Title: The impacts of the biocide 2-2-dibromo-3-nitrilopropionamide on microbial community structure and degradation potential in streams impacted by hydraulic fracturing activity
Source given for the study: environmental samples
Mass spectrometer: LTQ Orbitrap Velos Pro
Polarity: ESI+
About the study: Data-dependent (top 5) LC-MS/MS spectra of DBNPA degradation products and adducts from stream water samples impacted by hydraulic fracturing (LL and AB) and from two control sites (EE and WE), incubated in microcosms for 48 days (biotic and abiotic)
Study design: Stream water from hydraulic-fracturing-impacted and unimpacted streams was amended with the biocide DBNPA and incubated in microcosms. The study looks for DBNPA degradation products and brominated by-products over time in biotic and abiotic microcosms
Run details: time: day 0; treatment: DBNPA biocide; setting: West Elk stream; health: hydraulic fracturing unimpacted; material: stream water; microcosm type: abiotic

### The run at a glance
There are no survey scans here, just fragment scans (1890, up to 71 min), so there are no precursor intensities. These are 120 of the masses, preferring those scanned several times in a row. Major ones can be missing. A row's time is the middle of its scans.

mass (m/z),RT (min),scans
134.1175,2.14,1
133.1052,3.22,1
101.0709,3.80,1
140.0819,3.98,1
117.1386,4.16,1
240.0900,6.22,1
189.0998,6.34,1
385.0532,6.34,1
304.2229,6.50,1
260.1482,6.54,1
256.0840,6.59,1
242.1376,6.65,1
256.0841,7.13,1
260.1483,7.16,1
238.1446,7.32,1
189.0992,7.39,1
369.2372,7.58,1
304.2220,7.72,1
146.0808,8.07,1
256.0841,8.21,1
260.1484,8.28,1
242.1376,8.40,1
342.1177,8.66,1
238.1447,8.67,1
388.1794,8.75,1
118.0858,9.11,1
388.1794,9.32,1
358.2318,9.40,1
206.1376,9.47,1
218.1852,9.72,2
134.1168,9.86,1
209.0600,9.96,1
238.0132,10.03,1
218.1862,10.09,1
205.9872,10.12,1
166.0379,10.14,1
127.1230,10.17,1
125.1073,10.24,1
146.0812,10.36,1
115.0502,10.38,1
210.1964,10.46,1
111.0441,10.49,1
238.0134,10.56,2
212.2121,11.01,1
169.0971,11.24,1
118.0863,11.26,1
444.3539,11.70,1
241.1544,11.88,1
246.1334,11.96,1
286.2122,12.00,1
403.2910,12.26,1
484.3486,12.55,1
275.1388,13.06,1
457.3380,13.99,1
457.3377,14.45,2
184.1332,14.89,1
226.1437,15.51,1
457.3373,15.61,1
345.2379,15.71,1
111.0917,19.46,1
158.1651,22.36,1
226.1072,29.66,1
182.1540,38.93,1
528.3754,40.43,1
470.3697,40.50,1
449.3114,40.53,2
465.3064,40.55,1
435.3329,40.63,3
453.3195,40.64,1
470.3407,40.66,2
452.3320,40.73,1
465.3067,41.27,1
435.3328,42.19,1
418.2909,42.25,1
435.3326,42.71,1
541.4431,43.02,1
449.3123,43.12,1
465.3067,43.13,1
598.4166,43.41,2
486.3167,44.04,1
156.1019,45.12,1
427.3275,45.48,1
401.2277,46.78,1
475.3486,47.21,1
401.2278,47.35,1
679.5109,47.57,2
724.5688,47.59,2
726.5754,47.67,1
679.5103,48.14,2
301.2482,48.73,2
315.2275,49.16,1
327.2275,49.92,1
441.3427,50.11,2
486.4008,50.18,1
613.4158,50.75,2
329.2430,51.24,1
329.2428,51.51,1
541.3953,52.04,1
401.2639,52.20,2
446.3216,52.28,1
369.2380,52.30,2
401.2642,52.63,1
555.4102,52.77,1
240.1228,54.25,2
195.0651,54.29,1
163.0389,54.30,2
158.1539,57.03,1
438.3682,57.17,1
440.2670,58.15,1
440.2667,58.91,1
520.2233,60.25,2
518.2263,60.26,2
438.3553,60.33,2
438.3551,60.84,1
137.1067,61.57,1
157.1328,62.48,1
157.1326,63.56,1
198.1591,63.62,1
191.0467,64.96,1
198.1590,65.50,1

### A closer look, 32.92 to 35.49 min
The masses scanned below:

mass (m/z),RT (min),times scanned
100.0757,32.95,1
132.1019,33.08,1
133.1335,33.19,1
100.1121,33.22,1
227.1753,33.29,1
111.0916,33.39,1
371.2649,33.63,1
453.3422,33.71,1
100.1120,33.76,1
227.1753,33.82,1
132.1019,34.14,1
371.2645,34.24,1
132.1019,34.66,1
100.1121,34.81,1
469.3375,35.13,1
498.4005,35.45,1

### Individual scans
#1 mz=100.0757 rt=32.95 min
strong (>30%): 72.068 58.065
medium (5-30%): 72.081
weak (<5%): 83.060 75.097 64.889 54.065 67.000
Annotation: Ion formula C5H10NO+; adduct and structure open. Much of the strong signal is not assigned to this ion.

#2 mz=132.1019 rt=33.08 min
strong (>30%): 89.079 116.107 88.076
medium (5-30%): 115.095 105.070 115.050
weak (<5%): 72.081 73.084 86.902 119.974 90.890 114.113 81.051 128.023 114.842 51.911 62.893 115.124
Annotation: Ion C6H14NO2+, likely [M+H]+ of C6H13NO2; structure open.

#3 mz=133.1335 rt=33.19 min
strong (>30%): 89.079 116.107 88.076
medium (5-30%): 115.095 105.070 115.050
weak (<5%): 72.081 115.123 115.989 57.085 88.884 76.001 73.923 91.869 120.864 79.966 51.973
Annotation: Ion C6H17N2O+, likely [M+H]+ of C6H16N2O; structure open. Class: Organonitrogen compounds.
Peaks: 72.081 = C4H10N+ loss of C2H7NO | 88.076 = C4H10NO+ loss of C2H7N | 116.107 = C6H14NO+ loss of NH3

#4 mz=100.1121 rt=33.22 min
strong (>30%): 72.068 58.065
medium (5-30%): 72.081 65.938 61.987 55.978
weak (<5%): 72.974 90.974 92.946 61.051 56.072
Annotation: Ion formula C6H14N+; adduct and structure open. Possibly formed in the source. Much of the strong signal is not assigned to this ion.

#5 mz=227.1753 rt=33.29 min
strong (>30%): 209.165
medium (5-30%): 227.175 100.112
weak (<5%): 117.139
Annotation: Ion C12H23N2O2+, likely [M+H]+ of C12H22N2O2; structure open.
Structure candidates for C12H22N2O2 [M+H]+, most likely first: 0.12 1,8-diazacyclotetradecane-2,7-dione, O=C1CCCCC(=O)NCCCCCCN1 | 0.88 something else
Peaks: 100.112 = C6H14N+ loss of C6H9NO2 | 209.165 = C12H21N2O+ loss of H2O | 227.175 = C12H23N2O2+ (precursor)

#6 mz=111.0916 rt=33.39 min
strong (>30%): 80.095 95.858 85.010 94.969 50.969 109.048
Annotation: Ion formula C6H11N2+; adduct and structure open. Much of the strong signal is not assigned to this ion.

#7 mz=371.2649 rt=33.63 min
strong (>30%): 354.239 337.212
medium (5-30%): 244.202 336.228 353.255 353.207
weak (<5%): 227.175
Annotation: Tentatively N'-[6-[(6-amino-6-oxohexanoyl)amino]hexyl]hexanediamide, NC(=O)CCCCC(=O)NCCCCCCNC(=O)CCCCC(N)=O or a related isomer (C18H34N4O4, [M+H]+).
Structure candidates for C18H34N4O4 [M+H]+, most likely first: 0.39 N'-[6-[(6-amino-6-oxohexanoyl)amino]hexyl]hexanediamide, NC(=O)CCCCC(=O)NCCCCCCNC(=O)CCCCC(N)=O | 0.61 something else
Peaks: 244.202 = C12H26N3O2+ loss of C6H9NO2 | 336.228 = C18H30N3O3+ loss of H2O + NH3 | 353.255 = C18H33N4O3+ loss of H2O | 354.239 = C18H32N3O4+ loss of NH3

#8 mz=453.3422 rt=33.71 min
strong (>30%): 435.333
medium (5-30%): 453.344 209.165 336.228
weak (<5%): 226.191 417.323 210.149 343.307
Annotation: Tentatively O=C1CCCCC(=O)NCCCCCCNC(=O)CCCCC(=O)NCCCCCCN1 (C24H44N4O4, [M+H]+). Class: Lactams.
Structure candidates for C24H44N4O4 [M+H]+, most likely first: 0.64 O=C1CCCCC(=O)NCCCCCCNC(=O)CCCCC(=O)NCCCCCCN1 | 0.08 O=C1CCCCCNC(=O)CCCCCNC(=O)CCCCCNC(=O)CCCCCN1 | 0.28 something else
Peaks: 209.165 = C12H21N2O+ | 226.191 = C12H24N3O+ | 336.228 = C18H30N3O3+ loss of C6H15NO | 435.333 = C24H43N4O3+ loss of H2O | 453.344 = C24H45N4O4+ (precursor)

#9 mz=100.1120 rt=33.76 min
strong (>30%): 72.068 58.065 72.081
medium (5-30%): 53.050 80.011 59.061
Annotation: Ion C6H14N+, likely [M+H]+ of C6H13N; structure open. Much of the strong signal is not assigned to this ion.

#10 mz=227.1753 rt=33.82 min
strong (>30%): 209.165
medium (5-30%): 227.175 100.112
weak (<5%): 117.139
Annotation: Ion C12H23N2O2+, likely [M+H]+ of C12H22N2O2; structure open.
Structure candidates for C12H22N2O2 [M+H]+, most likely first: 0.12 1,8-diazacyclotetradecane-2,7-dione, O=C1CCCCC(=O)NCCCCCCN1 | 0.88 something else
Peaks: 100.112 = C6H14N+ loss of C6H9NO2 | 209.165 = C12H21N2O+ loss of H2O | 227.175 = C12H23N2O2+ (precursor)

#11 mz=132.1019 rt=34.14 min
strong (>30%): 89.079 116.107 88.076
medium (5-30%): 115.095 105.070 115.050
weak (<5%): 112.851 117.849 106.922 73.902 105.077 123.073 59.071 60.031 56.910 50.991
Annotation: Ion C6H14NO2+, likely [M+H]+ of C6H13NO2; structure open. Much of the strong signal is not assigned to this ion.

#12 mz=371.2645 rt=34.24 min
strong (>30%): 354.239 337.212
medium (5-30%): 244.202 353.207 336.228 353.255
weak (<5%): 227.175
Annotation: Tentatively N'-[6-[(6-amino-6-oxohexanoyl)amino]hexyl]hexanediamide, NC(=O)CCCCC(=O)NCCCCCCNC(=O)CCCCC(N)=O or a related isomer (C18H34N4O4, [M+H]+).
Structure candidates for C18H34N4O4 [M+H]+, most likely first: 0.39 N'-[6-[(6-amino-6-oxohexanoyl)amino]hexyl]hexanediamide, NC(=O)CCCCC(=O)NCCCCCCNC(=O)CCCCC(N)=O | 0.61 something else
Peaks: 244.202 = C12H26N3O2+ loss of C6H9NO2 | 336.228 = C18H30N3O3+ loss of H2O + NH3 | 353.255 = C18H33N4O3+ loss of H2O | 354.239 = C18H32N3O4+ loss of NH3

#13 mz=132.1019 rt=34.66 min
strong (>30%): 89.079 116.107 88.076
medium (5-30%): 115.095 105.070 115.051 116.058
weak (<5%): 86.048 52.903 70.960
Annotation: Ion C6H14NO2+, likely [M+H]+ of C6H13NO2; structure open. Much of the strong signal is not assigned to this ion.

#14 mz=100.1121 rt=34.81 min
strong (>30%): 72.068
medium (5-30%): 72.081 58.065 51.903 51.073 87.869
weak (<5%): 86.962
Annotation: Ion formula C6H14N+; adduct and structure open. Possibly formed in the source. Much of the strong signal is not assigned to this ion.

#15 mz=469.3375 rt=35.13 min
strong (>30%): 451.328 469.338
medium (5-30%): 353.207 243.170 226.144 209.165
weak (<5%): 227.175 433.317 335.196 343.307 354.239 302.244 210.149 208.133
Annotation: Ion C24H45N4O5+, likely [M+H]+ of C24H44N4O5; structure open.
Structure candidates for C24H44N4O5 [M+H]+, most likely first: 0.11 O=C1CCCCC(=O)NCCCCCCNC(=O)CC(O)CCC(=O)NCCCCCCN1 (in silico) | 0.89 something else
Peaks: 209.165 = C12H21N2O+ | 226.144 = C12H20NO3+ | 243.170 = C12H23N2O3+ | 353.207 = C18H29N2O5+ loss of C6H16N2 | 451.328 = C24H43N4O4+ loss of H2O | 469.338 = C24H45N4O5+ (precursor)

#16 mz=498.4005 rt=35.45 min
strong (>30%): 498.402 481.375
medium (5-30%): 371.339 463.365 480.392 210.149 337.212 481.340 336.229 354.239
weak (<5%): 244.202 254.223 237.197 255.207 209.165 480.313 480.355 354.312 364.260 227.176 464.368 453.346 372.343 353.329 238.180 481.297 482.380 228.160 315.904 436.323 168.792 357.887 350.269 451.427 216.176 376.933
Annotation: Ion C26H52N5O4+, likely [M+H]+ of C26H51N5O4; structure open.
Peaks: 209.165 = C12H21N2O+ | 210.149 = C12H20NO2+ | 227.176 = C12H23N2O2+ | 237.197 = C14H25N2O+ | 238.180 = C14H24NO2+ | 244.202 = C12H26N3O2+ | 254.223 = C14H28N3O+ | 255.207 = C14H27N2O2+ | 336.229 = C20H32O4+• | 353.329 = C20H41N4O+ loss of C6H11NO3 | 354.239 = C18H32N3O4+ loss of C8H20N2 | 354.312 = C20H40N3O2+ loss of C6H12N2O2 | 371.339 = C20H43N4O2+ loss of C6H9NO2 | 453.346 = C24H45N4O4+ loss of C2H7N | 463.365 = C26H47N4O3+ loss of H2O + NH3 | 480.392 = C26H50N5O3+ loss of H2O | 481.375 = C26H49N4O4+ loss of NH3 | 498.402 = C26H52N5O4+ (precursor)

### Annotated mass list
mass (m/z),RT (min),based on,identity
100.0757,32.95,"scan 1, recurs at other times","probably C5H10NO+ (the spectrum may be mixed) (perhaps background, or a peak's tail)"
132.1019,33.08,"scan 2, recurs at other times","probably C6H13NO2 [M+H]+ (perhaps background, or a peak's tail)"
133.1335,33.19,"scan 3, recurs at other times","probably C6H16N2O [M+H]+ (perhaps background, or a peak's tail)"
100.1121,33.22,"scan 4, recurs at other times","probably C6H14N+ (the spectrum may be mixed) (perhaps background, or a peak's tail)"
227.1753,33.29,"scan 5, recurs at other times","probably C12H22N2O2 [M+H]+ (perhaps background, or a peak's tail)"
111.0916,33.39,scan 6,probably C6H11N2+ (the spectrum may be mixed)
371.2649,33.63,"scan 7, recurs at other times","tentatively N'-[6-[(6-amino-6-oxohexanoyl)amino]hexyl]hexanediamide or an isomer, C18H34N4O4 [M+H]+, usually a lab contaminant (perhaps background, or a peak's tail)"
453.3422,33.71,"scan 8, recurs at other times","tentatively O=C1CCCCC(=O)NCCCCCCNC(=O)CCCCC(=O)NCCCCCCN1, C24H44N4O4 [M+H]+, usually a lab contaminant (perhaps background, or a peak's tail)"
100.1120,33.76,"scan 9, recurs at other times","probably C6H13N [M+H]+ (the spectrum may be mixed) (perhaps background, or a peak's tail)"
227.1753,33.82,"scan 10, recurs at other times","probably C12H22N2O2 [M+H]+ (perhaps background, or a peak's tail)"
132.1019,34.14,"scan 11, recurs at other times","probably C6H13NO2 [M+H]+ (the spectrum may be mixed) (perhaps background, or a peak's tail)"
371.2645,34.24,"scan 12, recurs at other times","tentatively N'-[6-[(6-amino-6-oxohexanoyl)amino]hexyl]hexanediamide or an isomer, C18H34N4O4 [M+H]+, usually a lab contaminant (perhaps background, or a peak's tail)"
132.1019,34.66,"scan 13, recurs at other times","probably C6H13NO2 [M+H]+ (the spectrum may be mixed) (perhaps background, or a peak's tail)"
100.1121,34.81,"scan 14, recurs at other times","probably C6H14N+ (the spectrum may be mixed) (perhaps background, or a peak's tail)"
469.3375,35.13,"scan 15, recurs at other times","probably C24H44N4O5 [M+H]+ (perhaps background, or a peak's tail)"
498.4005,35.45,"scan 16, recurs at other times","probably C26H51N5O4 [M+H]+ (perhaps background, or a peak's tail)"